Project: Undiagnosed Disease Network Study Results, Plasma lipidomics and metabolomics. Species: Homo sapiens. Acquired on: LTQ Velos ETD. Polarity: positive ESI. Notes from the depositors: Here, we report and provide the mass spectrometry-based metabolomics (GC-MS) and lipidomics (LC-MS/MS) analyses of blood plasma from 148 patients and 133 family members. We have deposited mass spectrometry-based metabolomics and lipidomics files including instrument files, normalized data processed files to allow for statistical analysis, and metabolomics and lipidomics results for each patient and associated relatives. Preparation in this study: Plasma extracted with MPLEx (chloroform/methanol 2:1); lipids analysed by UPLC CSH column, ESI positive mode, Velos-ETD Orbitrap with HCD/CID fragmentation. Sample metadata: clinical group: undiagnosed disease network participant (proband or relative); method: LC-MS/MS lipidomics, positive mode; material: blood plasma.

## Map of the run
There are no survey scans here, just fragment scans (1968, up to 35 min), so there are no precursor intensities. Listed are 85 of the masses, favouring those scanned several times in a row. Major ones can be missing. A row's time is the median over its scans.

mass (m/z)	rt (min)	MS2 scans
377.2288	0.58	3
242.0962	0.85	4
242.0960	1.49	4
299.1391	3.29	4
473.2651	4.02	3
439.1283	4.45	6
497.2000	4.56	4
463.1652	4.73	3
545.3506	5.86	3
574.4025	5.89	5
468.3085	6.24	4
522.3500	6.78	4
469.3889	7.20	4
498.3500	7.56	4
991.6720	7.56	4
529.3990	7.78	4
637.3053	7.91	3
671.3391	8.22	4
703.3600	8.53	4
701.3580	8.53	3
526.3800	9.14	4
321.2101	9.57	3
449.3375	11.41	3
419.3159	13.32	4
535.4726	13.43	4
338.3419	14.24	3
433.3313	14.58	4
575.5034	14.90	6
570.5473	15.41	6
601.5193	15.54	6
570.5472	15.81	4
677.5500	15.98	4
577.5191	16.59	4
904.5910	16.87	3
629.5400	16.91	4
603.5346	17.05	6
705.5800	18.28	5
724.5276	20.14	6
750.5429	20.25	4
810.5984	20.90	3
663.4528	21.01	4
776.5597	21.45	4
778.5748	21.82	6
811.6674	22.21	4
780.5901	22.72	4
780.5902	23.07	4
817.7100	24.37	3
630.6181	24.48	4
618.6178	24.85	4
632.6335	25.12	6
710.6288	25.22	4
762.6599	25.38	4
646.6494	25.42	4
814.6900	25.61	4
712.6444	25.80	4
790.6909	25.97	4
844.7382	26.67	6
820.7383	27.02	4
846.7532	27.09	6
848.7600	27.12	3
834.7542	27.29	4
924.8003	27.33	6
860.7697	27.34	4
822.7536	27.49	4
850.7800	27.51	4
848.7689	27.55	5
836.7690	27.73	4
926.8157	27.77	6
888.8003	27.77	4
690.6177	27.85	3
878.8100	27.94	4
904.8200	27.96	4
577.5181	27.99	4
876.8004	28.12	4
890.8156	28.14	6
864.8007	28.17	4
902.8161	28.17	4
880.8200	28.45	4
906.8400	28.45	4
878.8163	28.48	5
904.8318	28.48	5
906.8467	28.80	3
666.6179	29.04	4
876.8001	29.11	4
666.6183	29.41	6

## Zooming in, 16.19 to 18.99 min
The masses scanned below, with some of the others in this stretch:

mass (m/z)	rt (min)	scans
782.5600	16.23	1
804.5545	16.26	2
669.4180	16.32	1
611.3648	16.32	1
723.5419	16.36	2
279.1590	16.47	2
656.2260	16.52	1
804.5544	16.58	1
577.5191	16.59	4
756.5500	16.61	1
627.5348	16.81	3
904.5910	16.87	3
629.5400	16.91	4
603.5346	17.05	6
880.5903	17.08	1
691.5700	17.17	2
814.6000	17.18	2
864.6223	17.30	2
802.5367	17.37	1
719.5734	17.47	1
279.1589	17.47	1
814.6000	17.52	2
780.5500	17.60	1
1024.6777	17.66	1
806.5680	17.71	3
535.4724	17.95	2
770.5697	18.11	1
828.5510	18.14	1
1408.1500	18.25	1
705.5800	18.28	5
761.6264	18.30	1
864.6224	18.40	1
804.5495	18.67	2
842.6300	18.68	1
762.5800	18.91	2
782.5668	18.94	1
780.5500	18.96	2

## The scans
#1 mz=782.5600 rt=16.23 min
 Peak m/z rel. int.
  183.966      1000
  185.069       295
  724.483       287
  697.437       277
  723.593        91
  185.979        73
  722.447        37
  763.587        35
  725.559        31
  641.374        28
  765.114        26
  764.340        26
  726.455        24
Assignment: Tentative composition C44H79NO8P+. What was isolated is the M+2 isotope of that ion.

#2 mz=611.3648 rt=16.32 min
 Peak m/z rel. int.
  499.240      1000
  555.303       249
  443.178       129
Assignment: Tentative composition C40H52O3P+. (p = 0.66). Class: Benzene and substituted derivatives.
Assigned peaks:
  m/z 443.178 C28H28O3P+
  m/z 499.240 C32H36O3P+
  m/z 555.303 C36H44O3P+
Structure candidates for C40H51O3P [M+H]+, most likely first:
  CC(C)(C)c1ccc(OP(Oc2ccc(-c3ccccc3)cc2)Oc2ccc(C(C)(C)C)cc2C(C)(C)C)c(C(C)(C)C)c1 (in silico): 10%
  something else: 90%

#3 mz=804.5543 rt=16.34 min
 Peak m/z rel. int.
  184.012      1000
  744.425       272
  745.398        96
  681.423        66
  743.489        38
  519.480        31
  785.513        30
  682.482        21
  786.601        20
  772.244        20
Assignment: Tentative composition C46H79NO8P+. A better scan would help confirm this.

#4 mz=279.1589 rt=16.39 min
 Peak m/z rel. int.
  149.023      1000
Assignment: Likely formula C16H22O4 ([M+H]+, ion C16H23O4+). (p = 0.82). Class: Benzene and substituted derivatives.
Assigned peaks:
  m/z 149.023 C8H5O3+
Structure candidates for C16H22O4 [M+H]+, most likely first:
  Dibutyl phthalate, CCCCOC(=O)c1ccccc1C(=O)OCCCC: 27%
  Diisobutyl phthalate, CC(C)COC(=O)c1ccccc1C(=O)OCC(C)C: 6%
  Octyl hydrogen phthalate, CCCCCCCCOC(=O)c1ccccc1C(=O)O: 5%
  something else: 62%

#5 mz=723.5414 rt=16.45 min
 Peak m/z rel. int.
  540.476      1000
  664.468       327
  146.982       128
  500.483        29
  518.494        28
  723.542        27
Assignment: Tentatively the lipid SM 34:2;O2 (C39H77N2O6P, [M+Na]+). (p = 0.54).
Assigned peaks:
  m/z 146.982 C2H5NaO4P+
  m/z 664.468 C36H68NNaO6P+
  m/z 723.542 precursor

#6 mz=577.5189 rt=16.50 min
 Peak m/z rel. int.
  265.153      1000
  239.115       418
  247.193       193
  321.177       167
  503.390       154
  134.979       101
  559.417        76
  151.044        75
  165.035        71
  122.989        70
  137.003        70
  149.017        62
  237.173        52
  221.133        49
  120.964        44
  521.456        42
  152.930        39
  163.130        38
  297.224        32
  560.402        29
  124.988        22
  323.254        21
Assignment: The ion is C37H69O4+. A better scan would help confirm this. Much of the strong signal is not assigned to this ion.

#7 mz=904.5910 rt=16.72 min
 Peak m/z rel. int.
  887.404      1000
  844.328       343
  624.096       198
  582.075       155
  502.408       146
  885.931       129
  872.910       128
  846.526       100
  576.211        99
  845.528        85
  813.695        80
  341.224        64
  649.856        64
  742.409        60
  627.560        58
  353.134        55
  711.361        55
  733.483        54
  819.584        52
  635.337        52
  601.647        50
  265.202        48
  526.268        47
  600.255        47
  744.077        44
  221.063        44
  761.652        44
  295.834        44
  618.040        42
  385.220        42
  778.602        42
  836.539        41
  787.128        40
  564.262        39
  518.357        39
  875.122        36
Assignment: Tentative composition C47H87NO13P+. Much of the strong signal is not assigned to this ion.

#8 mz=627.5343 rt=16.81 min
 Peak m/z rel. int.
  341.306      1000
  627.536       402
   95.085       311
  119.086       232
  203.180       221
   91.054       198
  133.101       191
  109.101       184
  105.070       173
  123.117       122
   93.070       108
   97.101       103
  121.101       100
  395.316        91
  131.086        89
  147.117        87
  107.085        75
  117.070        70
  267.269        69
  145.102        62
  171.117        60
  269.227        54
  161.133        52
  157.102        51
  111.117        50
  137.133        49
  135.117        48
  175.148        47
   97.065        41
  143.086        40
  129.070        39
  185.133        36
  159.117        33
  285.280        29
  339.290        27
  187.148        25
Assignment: Tentative composition C41H71O4+.
Assigned peaks:
  m/z 91.054 C7H7+
  m/z 93.070 C7H9+
  m/z 95.085 C7H11+
  m/z 97.065 C6H9O+
  m/z 97.101 C7H13+
  m/z 105.070 C8H9+
  m/z 107.085 C8H11+
  m/z 109.101 C8H13+
  m/z 111.117 C8H15+
  m/z 117.070 C9H9+
  m/z 119.086 C9H11+
  m/z 121.101 C9H13+
  m/z 123.117 C9H15+
  m/z 131.086 C10H11+
  m/z 133.101 C10H13+
  m/z 135.117 C10H15+
  m/z 137.133 C10H17+
  m/z 143.086 C11H11+
  m/z 145.102 C11H13+
  m/z 147.117 C11H15+
  m/z 157.102 C12H13+
  m/z 161.133 C12H17+
  m/z 171.117 C13H15+
  m/z 175.148 C13H19+
  m/z 203.180 C15H23+
  m/z 267.269 C18H35O+
  m/z 269.227 C20H29+
  m/z 341.306 C21H41O3+
  m/z 395.316 C24H43O4+
  m/z 627.536 precursor

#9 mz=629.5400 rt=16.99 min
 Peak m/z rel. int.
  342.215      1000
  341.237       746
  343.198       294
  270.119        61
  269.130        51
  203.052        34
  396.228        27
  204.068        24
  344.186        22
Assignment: Tentative composition C41H71O4+. What was isolated is the M+2 isotope of that ion.

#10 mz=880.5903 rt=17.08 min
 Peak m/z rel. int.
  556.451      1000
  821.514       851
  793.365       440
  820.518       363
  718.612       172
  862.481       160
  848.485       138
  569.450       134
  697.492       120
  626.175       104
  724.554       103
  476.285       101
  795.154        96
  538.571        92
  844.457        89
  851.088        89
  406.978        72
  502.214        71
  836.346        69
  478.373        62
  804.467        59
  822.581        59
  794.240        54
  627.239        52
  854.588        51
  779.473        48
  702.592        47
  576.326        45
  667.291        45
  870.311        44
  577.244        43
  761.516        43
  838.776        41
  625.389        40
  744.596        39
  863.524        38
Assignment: Tentative composition C45H87NO13P+.

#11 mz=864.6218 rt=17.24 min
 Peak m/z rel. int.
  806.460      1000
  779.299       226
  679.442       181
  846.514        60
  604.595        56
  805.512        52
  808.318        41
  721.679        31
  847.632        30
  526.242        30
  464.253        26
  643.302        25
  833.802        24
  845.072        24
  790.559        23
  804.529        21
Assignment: Tentative composition C46H90NO11S+. Much of the strong signal is not assigned to this ion.

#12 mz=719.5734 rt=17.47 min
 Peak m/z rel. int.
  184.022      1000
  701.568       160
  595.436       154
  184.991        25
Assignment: Tentative composition C39H80N2O7P+. A better scan would help confirm this. Much of the strong signal is not assigned to this ion.

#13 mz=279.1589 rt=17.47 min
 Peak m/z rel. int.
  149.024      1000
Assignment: Likely formula C16H22O4 ([M+H]+, ion C16H23O4+). (p = 0.77). Class: Benzene and substituted derivatives.
Assigned peaks:
  m/z 149.024 C8H5O3+
Structure candidates for C16H22O4 [M+H]+, most likely first:
  Dibutyl phthalate, CCCCOC(=O)c1ccccc1C(=O)OCCCC: 27%
  Diisobutyl phthalate, CC(C)COC(=O)c1ccccc1C(=O)OCC(C)C: 5%
  Octyl hydrogen phthalate, CCCCCCCCOC(=O)c1ccccc1C(=O)O: 5%
  something else: 63%

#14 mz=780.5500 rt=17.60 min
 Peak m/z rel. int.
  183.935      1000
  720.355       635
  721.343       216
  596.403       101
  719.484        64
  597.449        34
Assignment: Tentative composition C44H79NO8P+. A better scan would help confirm this. Much of the strong signal is not assigned to this ion.

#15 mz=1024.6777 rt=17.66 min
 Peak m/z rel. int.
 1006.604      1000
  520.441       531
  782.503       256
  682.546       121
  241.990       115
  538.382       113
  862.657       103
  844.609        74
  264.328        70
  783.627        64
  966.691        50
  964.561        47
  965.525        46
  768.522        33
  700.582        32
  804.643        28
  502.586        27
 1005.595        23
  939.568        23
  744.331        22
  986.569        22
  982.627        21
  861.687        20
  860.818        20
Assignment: Tentative composition C52H98NO18+. A better scan would help confirm this. Much of the strong signal is not assigned to this ion.

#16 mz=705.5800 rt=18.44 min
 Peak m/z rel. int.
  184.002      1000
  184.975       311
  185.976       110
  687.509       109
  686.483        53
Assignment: Tentative composition C40H82O7P+. A better scan would help confirm this.

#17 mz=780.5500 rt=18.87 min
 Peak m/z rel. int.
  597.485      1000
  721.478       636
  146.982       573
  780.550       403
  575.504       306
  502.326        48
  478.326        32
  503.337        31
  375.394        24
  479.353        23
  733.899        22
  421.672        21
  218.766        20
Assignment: Likely formula C42H80NO8P ([M+Na]+, ion C42H80NNaO8P+). (p = 0.82). Class: Glycerophospholipids.
Assigned peaks:
  m/z 146.982 C2H5NaO4P+
  m/z 502.326 C24H50NNaO6P+
  m/z 721.478 C39H71NaO8P+
  m/z 780.550 precursor

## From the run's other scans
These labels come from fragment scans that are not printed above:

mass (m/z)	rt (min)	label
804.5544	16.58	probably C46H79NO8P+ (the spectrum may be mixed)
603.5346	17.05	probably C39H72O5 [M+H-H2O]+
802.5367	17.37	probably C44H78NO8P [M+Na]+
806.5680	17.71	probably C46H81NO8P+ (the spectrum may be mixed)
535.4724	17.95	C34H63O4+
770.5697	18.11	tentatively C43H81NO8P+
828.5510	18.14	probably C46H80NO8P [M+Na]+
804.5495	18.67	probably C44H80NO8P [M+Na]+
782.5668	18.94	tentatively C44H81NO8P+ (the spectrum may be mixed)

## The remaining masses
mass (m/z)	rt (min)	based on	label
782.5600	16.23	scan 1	perhaps an isotope peak of C44H79NO8P+
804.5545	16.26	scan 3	tentatively C46H79NO8P+
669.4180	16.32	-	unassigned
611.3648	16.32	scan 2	tentatively C40H52O3P+
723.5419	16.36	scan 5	tentatively SM 34:2;O2, C39H77N2O6P [M+Na]+
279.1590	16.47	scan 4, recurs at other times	probably C16H22O4 [M+H]+ (perhaps background, or a peak's tail)
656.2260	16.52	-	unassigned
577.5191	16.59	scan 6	probably C37H69O4+ (the spectrum may be mixed)
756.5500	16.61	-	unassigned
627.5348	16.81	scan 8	tentatively C41H71O4+
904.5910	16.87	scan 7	tentatively C47H87NO13P+ (the spectrum may be mixed)
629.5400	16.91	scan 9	perhaps an isotope peak of C41H71O4+
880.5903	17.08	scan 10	tentatively C45H87NO13P+
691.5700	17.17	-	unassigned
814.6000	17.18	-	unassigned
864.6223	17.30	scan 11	tentatively C46H90NO11S+ (the spectrum may be mixed)
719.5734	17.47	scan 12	tentatively C39H80N2O7P+ (the spectrum may be mixed)
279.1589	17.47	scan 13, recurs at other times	probably C16H22O4 [M+H]+ (perhaps background, or a peak's tail)
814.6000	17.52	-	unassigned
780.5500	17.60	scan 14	tentatively C44H79NO8P+ (the spectrum may be mixed)
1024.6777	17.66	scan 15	tentatively C52H98NO18+ (the spectrum may be mixed)
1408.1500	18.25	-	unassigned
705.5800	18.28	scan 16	tentatively C40H82O7P+
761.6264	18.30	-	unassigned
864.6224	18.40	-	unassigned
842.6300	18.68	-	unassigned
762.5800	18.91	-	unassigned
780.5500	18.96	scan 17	probably C42H80NO8P [M+Na]+